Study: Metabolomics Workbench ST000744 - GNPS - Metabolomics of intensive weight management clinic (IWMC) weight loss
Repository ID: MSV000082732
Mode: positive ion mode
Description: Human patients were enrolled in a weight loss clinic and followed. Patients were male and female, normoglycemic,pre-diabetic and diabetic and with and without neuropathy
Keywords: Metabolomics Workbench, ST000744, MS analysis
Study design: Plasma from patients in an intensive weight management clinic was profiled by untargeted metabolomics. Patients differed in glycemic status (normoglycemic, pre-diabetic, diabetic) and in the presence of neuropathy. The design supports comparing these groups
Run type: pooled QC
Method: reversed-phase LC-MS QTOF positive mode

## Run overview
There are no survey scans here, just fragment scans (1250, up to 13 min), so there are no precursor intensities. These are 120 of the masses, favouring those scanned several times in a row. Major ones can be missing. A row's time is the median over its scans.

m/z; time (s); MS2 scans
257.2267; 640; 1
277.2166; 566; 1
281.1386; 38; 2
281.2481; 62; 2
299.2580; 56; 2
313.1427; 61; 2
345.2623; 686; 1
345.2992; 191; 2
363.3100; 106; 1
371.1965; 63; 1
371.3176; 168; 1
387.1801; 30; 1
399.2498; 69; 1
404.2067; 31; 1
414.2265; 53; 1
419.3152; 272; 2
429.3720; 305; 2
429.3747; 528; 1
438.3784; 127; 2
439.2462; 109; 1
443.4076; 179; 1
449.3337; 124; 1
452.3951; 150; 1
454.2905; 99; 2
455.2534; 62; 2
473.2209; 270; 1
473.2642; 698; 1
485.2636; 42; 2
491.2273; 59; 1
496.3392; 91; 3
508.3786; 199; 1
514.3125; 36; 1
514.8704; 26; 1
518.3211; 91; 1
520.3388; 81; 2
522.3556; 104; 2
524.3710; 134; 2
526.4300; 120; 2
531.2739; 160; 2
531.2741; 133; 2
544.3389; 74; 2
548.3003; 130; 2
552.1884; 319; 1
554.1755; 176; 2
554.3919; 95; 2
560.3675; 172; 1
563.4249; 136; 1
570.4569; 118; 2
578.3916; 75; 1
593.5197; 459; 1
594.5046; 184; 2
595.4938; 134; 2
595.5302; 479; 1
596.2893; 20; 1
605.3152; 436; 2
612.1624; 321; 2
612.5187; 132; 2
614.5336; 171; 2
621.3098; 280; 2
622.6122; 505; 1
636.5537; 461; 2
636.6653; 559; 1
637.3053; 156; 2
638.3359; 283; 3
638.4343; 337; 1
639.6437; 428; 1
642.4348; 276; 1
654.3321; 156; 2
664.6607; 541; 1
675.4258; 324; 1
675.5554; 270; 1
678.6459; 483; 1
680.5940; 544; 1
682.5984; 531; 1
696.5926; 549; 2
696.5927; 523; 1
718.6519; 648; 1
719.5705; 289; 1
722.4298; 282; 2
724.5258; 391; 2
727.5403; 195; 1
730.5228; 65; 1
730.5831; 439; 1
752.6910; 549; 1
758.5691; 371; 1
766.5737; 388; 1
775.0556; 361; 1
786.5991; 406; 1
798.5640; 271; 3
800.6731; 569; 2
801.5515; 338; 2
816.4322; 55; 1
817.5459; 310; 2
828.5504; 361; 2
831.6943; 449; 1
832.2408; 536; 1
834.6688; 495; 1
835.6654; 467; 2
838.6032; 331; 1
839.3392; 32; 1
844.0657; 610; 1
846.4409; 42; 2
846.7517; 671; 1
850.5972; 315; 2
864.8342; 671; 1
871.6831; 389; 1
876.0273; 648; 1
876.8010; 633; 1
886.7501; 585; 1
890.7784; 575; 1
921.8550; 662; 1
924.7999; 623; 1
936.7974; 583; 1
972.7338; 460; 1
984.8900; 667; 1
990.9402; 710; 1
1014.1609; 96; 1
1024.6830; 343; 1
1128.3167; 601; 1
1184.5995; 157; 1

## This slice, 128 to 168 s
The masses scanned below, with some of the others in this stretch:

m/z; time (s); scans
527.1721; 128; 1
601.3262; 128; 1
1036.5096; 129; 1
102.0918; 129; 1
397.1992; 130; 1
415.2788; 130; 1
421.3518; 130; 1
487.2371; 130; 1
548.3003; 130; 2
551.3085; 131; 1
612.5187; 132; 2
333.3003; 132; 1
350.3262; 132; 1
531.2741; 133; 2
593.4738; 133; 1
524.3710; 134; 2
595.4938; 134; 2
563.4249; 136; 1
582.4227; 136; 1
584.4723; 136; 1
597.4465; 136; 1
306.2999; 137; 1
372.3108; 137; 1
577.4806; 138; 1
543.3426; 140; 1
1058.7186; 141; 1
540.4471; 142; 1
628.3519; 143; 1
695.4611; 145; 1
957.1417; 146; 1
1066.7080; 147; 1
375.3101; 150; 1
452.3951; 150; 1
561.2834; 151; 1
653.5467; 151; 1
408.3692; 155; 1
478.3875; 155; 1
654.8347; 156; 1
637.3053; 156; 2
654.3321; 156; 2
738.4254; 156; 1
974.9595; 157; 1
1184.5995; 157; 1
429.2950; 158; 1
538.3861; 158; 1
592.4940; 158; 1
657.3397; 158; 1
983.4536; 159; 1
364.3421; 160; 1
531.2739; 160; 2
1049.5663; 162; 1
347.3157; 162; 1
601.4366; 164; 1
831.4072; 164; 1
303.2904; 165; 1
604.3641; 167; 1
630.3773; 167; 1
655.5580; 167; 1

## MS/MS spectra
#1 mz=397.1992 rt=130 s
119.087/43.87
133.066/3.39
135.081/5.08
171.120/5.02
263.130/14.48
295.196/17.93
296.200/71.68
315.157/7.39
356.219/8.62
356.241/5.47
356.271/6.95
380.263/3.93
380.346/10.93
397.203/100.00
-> Ion formula probably C24H29O5+. A better scan would help confirm this.

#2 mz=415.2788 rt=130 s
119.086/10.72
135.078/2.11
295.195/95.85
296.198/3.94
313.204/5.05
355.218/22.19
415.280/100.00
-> Candidate ion formulas, none certain: C21H39N2O6+, score 0.12. By mass alone: 119.086 C9H11+.

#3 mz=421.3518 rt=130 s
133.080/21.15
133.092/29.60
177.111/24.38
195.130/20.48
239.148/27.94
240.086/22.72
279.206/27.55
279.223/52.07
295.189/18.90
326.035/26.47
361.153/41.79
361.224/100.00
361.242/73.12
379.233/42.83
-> Ion formula C23H49O6+; adduct and structure open. A better scan would help confirm this.

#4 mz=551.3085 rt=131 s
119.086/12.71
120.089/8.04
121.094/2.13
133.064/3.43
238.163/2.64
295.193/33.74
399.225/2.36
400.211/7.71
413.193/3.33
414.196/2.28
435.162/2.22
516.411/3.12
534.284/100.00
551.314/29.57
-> Candidate ion formulas, none certain: C27H43N4O8+, score 0.23; C33H41F2N2O3+, score 0.13. Precursor loses NH3 to 534.284. By mass alone: 119.086 C9H11+.

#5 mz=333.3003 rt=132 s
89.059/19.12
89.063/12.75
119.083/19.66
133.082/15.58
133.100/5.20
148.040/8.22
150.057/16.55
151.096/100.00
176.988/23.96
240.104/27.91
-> Ion formula C19H41O4+; adduct and structure open. A better scan would help confirm this.

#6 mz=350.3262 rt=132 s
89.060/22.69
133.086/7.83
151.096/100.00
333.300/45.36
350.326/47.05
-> [M+NH4]+ of C19H40O4; a weak lead is 2-[2-(2-tridecoxyethoxy)ethoxy]ethanol, CCCCCCCCCCCCCOCCOCCOCCO or something close to it. (p = 0.51). Class: Organooxygen compounds.
Peak assignments:
  350.326 = C19H44NO4+ precursor
  333.300 = C19H41O4+ (NH3 lost)
  151.096 = C6H15O4+

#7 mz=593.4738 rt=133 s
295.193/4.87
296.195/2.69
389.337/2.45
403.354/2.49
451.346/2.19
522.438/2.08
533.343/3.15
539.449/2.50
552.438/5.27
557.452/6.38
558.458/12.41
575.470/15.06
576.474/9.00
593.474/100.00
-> Precursor loses 2 H2O to 557.452.

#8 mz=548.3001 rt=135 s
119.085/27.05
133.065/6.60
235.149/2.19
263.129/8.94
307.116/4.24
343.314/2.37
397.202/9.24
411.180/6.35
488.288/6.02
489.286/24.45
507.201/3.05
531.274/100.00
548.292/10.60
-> Ion formula probably C33H42NO6+. A better scan would help confirm this. (p = 0.88).
Peak assignments:
  531.274 = C33H39O6+ (NH3 lost)
  489.286 = C31H39NO4+•
  411.180 = C24H27O6+
  397.202 = C24H29O5+
  307.116 = C16H19O6+
  263.129 = C15H19O4+
  133.065 = C9H9O+
  119.085 = C9H11+

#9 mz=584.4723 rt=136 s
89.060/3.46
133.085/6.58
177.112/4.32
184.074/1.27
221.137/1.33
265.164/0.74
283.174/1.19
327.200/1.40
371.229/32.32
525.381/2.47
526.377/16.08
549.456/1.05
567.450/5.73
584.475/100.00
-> [M+NH4]+ of C30H62O9; a weak lead is CCCCCCCCCCCCCCOCCOCCOCCOCCOCCOCCOCCOCCO or something close to it. (p = 0.51). Class: Organooxygen compounds.
Peak assignments:
  584.475 = C30H66NO9+ precursor
  567.450 = C30H63O9+ (NH3 lost)
  371.229 = C16H35O9+
  327.200 = C14H31O8+
  221.137 = C10H21O5+
  177.112 = C8H17O4+
  133.085 = C6H13O3+
  89.060 = C4H9O2+
Chance of each structure for C30H62O9 [M+NH4]+:
  CCCCCCCCCCCCCCOCCOCCOCCOCCOCCOCCOCCOCCO, p=0.39
  CCCCCCCCCCCCC(C)OCCOCCOCCOCCOCCOCCOCCOCCO (in silico), p=0.05
  none of these, p=0.56

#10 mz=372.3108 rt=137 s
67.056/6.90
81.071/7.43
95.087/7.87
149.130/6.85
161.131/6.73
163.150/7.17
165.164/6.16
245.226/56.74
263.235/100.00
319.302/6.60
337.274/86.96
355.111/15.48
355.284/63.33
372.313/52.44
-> Precursor loses NH3 to 355.284, H2O + NH3 to 337.274. By mass alone: 165.164 C12H21+, 81.071 C6H9+.

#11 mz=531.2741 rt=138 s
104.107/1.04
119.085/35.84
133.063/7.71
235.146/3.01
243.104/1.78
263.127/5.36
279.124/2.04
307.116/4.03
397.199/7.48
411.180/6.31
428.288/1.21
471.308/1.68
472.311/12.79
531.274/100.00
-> Ion formula probably C33H39O6+. Another ion of the same compound would help confirm this. (p = 0.58).
Peak assignments:
  531.274 = C33H39O6+ precursor
  411.180 = C24H27O6+
  397.199 = C24H29O5+
  307.116 = C16H19O6+
  279.124 = C15H19O5+
  263.127 = C15H19O4+
  119.085 = C9H11+

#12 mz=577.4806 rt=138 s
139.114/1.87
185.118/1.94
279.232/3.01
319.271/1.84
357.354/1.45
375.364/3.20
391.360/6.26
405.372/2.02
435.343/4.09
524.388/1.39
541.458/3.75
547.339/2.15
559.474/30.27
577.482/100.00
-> Ion formula probably C36H65O5+. This spectrum alone may not be enough to confirm it. (p = 0.53).
Peak assignments:
  577.482 = C36H65O5+ precursor
  559.474 = C36H63O4+ (H2O lost)
  405.372 = C27H49O2+
  375.364 = C26H47O+
  279.232 = C18H31O2+
  185.118 = C10H17O3+

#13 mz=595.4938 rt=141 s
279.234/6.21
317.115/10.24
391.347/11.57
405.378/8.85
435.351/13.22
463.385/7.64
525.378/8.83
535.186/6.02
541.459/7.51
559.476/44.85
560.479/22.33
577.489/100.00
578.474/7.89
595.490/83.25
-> Ion formula probably C36H67O6+. A better scan would help confirm this.

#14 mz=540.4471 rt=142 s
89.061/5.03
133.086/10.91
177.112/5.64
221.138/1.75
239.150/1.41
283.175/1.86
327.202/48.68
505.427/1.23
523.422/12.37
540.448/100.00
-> Ion C28H62NO8+, likely [M+NH4]+ of C28H58O8; structure open. (p = 0.87).
Peak assignments:
  540.448 = C28H62NO8+ precursor
  523.422 = C28H59O8+ (NH3 lost)
  327.202 = C14H31O8+
Chance of each structure for C28H58O8 [M+NH4]+:
  CCCCCCCCCCCCCCOCCOCCOCCOCCOCCOCCOCCO, p=0.26
  CCCCCCCCCCCCC(C)OCCOCCOCCOCCOCCOCCOCCO (in silico), p=0.06
  none of these, p=0.68

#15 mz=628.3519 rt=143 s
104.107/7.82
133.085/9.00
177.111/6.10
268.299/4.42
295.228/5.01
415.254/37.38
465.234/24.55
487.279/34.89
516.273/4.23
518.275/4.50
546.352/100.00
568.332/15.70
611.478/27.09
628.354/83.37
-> Precursor loses C2H4O2 to 568.332. By mass alone: 104.107 C5H14NO+.

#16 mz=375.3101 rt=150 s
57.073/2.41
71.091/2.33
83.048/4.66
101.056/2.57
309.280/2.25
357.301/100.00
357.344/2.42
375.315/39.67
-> Candidate ion formulas, none certain: C21H43O5+, score 0.93. If right, neutral C21H42O5, [M+H]+. Precursor loses H2O to 357.301.

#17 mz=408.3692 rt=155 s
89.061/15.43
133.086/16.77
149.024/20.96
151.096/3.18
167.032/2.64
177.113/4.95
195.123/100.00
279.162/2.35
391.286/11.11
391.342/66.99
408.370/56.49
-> [M+NH4]+ of C22H46O5; a weak lead is 2-[2-[2-(2-tetradecoxyethoxy)ethoxy]ethoxy]ethanol, CCCCCCCCCCCCCCOCCOCCOCCOCCO or something close to it. (p = 0.50). Class: Organooxygen compounds.
Peak assignments:
  408.370 = C22H50NO5+ precursor
  391.342 = C22H47O5+ (NH3 lost)
  195.123 = C8H19O5+

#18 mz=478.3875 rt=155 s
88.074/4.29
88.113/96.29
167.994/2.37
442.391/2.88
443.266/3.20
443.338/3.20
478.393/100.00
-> Ion formula probably C29H52NO4+. (p = 0.85).
Peak assignments:
  478.393 = C29H52NO4+ precursor
  88.113 = C5H14N+

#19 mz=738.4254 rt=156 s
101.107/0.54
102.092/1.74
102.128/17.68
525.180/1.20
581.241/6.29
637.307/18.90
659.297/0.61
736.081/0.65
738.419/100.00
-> Candidate ion formulas, none certain: C35H64NO15+, score 0.33. By mass alone: 102.128 C6H16N+, 102.092 C5H12NO+.

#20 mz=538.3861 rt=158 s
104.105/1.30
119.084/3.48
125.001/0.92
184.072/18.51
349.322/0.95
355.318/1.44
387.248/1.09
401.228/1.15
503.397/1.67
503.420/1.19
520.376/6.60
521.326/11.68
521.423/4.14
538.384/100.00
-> A weak lead: LPC 19:0, C27H56NO7P, [M+H]+. (p = 0.58).
Peak assignments:
  538.384 = C27H57NO7P+ precursor
  520.376 = C27H55NO6P+ (H2O lost)
  184.072 = C5H15NO4P+
  125.001 = C2H6O4P+

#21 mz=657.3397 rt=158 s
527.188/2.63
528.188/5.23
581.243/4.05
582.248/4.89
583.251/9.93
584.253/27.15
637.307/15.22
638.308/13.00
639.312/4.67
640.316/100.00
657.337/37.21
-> Candidate ion formulas, none certain: C32H53N2O10S+, score 0.34; C35H49N2O10+, score 0.10. Precursor loses NH3 to 640.316.

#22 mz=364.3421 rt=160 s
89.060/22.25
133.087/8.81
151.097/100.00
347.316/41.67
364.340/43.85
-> Likely 2-[2-(2-tetradecoxyethoxy)ethoxy]ethanol, CCCCCCCCCCCCCCOCCOCCOCCO or a close isomer (C20H42O4, [M+NH4]+). (p = 0.72). Class: Organooxygen compounds.
Peak assignments:
  364.340 = C20H46NO4+ precursor
  347.316 = C20H43O4+ (NH3 lost)
  151.097 = C6H15O4+

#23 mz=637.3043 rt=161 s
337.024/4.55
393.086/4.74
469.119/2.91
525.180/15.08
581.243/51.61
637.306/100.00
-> Ion formula probably C33H51O8P2+. Another ion of the same compound would help confirm this. (p = 0.76).
Peak assignments:
  637.306 = C33H51O8P2+ precursor
  581.243 = C29H43O8P2+ (C4H8 lost)
  525.180 = C25H35O8P2+
  469.119 = C21H27O8P2+
  393.086 = C15H23O8P2+

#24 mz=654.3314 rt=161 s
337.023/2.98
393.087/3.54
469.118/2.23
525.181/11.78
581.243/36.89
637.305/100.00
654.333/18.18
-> Tentatively CC(C)(C)c1ccc(OP2(=O)OCC3(CO2)COP(=O)(Oc2ccc(C(C)(C)C)cc2C(C)(C)C)OC3)c(C(C)(C)C)c1 (C33H50O8P2, [M+NH4]+). (p = 0.63).
Peak assignments:
  654.333 = C33H54NO8P2+ precursor
  637.305 = C33H51O8P2+ (NH3 lost)
  581.243 = C29H43O8P2+ (C4H11N lost)
  525.181 = C25H35O8P2+
Chance of each structure for C33H50O8P2 [M+NH4]+:
  CC(C)(C)c1ccc(OP2(=O)OCC3(CO2)COP(=O)(Oc2ccc(C(C)(C)C)cc2C(C)(C)C)OC3)c(C(C)(C)C)c1, p=0.63
  none of these, p=0.37

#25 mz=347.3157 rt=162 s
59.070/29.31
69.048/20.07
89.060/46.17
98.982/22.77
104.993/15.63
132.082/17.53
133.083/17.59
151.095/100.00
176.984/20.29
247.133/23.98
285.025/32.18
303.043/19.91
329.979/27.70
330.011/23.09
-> Comes out with scan 22, and together they fit one molecule, C20H42O4, as [M+NH4]+ there and [M+H]+ here. The ion is then C20H43O4+.

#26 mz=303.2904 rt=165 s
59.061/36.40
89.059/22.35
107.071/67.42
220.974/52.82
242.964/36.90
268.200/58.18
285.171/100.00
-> By mass alone: 107.071 C4H11O3+, 89.059 C4H9O2+, 59.061 C2H7N2+. Often a marker: 89.059 (polyethylene glycol unit); isomers are possible.

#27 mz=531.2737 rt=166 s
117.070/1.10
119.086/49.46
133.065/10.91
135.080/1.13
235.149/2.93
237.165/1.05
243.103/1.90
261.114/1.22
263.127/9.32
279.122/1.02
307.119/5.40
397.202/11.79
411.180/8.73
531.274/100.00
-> Candidate ion formulas, none certain: C33H39O6+, score 0.56; C28H44NaO6S+, score 0.13. Under C33H39O6+: peaks explained: 411.180 C24H27O6+, 397.202 C24H29O5+, 307.119 C16H19O6+, 263.127 C15H19O4+, 235.149 C18H19+, 133.065 C9H9O+, 119.086 C9H11+.

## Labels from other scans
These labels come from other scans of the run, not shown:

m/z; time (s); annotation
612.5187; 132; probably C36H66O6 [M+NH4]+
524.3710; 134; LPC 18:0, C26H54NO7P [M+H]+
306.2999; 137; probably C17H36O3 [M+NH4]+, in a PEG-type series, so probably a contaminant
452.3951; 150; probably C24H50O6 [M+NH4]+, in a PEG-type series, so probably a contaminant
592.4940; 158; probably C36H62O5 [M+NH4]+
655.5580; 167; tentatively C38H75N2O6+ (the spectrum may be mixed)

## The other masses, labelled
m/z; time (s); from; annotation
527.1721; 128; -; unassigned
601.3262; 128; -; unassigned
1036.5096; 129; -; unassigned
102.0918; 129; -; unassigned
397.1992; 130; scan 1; tentatively C24H29O5+
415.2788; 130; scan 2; unassigned
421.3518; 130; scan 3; probably C23H49O6+
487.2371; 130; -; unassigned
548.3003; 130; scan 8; tentatively C33H42NO6+
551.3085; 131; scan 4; unassigned
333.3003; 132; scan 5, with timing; probably [M+H]+ of the molecule that gives 350.3262 (tentatively 2-[2-(2-tridecoxyethoxy)ethoxy]ethanol or an isomer), usually a lab contaminant
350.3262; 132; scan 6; tentatively 2-[2-(2-tridecoxyethoxy)ethoxy]ethanol or an isomer, C19H40O4 [M+NH4]+, usually a lab contaminant
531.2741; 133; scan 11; tentatively C33H39O6+
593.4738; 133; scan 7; unassigned
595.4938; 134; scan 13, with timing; probably [M+H]+ of the molecule that gives 612.5187 (C36H66O6)
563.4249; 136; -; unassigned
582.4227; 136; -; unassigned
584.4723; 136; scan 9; tentatively CCCCCCCCCCCCCCOCCOCCOCCOCCOCCOCCOCCOCCO or an isomer, C30H62O9 [M+NH4]+, usually a lab contaminant
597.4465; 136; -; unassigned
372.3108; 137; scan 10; unassigned
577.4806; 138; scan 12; tentatively C36H65O5+
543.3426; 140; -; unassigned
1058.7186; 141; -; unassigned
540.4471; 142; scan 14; probably C28H58O8 [M+NH4]+, in a PEG-type series, so probably a contaminant
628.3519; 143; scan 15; unassigned
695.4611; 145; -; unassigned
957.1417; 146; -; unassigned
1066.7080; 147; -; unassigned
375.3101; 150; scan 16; unassigned
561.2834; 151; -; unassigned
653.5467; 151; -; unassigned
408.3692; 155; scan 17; tentatively 2-[2-[2-(2-tetradecoxyethoxy)ethoxy]ethoxy]ethanol or an isomer, C22H46O5 [M+NH4]+, usually a lab contaminant
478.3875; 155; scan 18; tentatively C29H52NO4+
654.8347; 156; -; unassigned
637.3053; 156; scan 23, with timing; probably [M+H]+ of the molecule that gives 654.3321 (C33H50O8P2), usually a lab contaminant
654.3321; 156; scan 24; tentatively CC(C)(C)c1ccc(OP2(=O)OCC3(CO2)COP(=O)(Oc2ccc(C(C)(C)C)cc2C(C)(C)C)OC3)c(C(C)(C)C)c1, C33H50O8P2 [M+NH4]+, usually a lab contaminant
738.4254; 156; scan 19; unassigned
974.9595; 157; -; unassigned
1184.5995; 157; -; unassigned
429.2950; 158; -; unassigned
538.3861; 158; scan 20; tentatively LPC 19:0, C27H56NO7P [M+H]+
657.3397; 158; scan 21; unassigned
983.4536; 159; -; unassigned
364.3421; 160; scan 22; likely 2-[2-(2-tetradecoxyethoxy)ethoxy]ethanol or an isomer, C20H42O4 [M+NH4]+, usually a lab contaminant
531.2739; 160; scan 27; unassigned
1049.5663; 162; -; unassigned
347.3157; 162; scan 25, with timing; probably [M+H]+ of the molecule that gives 364.3421 (likely 2-[2-(2-tetradecoxyethoxy)ethoxy]ethanol or an isomer), usually a lab contaminant
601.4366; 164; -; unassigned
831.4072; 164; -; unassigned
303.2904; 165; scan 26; unassigned
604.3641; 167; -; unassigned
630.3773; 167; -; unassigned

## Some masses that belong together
- At 132 s, 2 masses probably come from one molecule, C36H66O6: 612.5187 [M+NH4]+ and 595.4938 [M+H]+.
- At 132 s, 2 masses probably come from one molecule, tentatively 2-[2-(2-tridecoxyethoxy)ethoxy]ethanol or an isomer (C19H40O4), usually a lab contaminant: 350.3262 [M+NH4]+ and 333.3003 [M+H]+.
- At 156 s, 2 masses probably come from one molecule, tentatively CC(C)(C)c1ccc(OP2(=O)OCC3(CO2)COP(=O)(Oc2ccc(C(C)(C)C)cc2C(C)(C)C)OC3)c(C(C)(C)C)c1 (C33H50O8P2), usually a lab contaminant: 654.3321 [M+NH4]+ and 637.3053 [M+H]+.
- At 160 s, 2 masses probably come from one molecule, likely 2-[2-(2-tetradecoxyethoxy)ethoxy]ethanol or an isomer (C20H42O4), usually a lab contaminant: 364.3421 [M+NH4]+ and 347.3157 [M+H]+.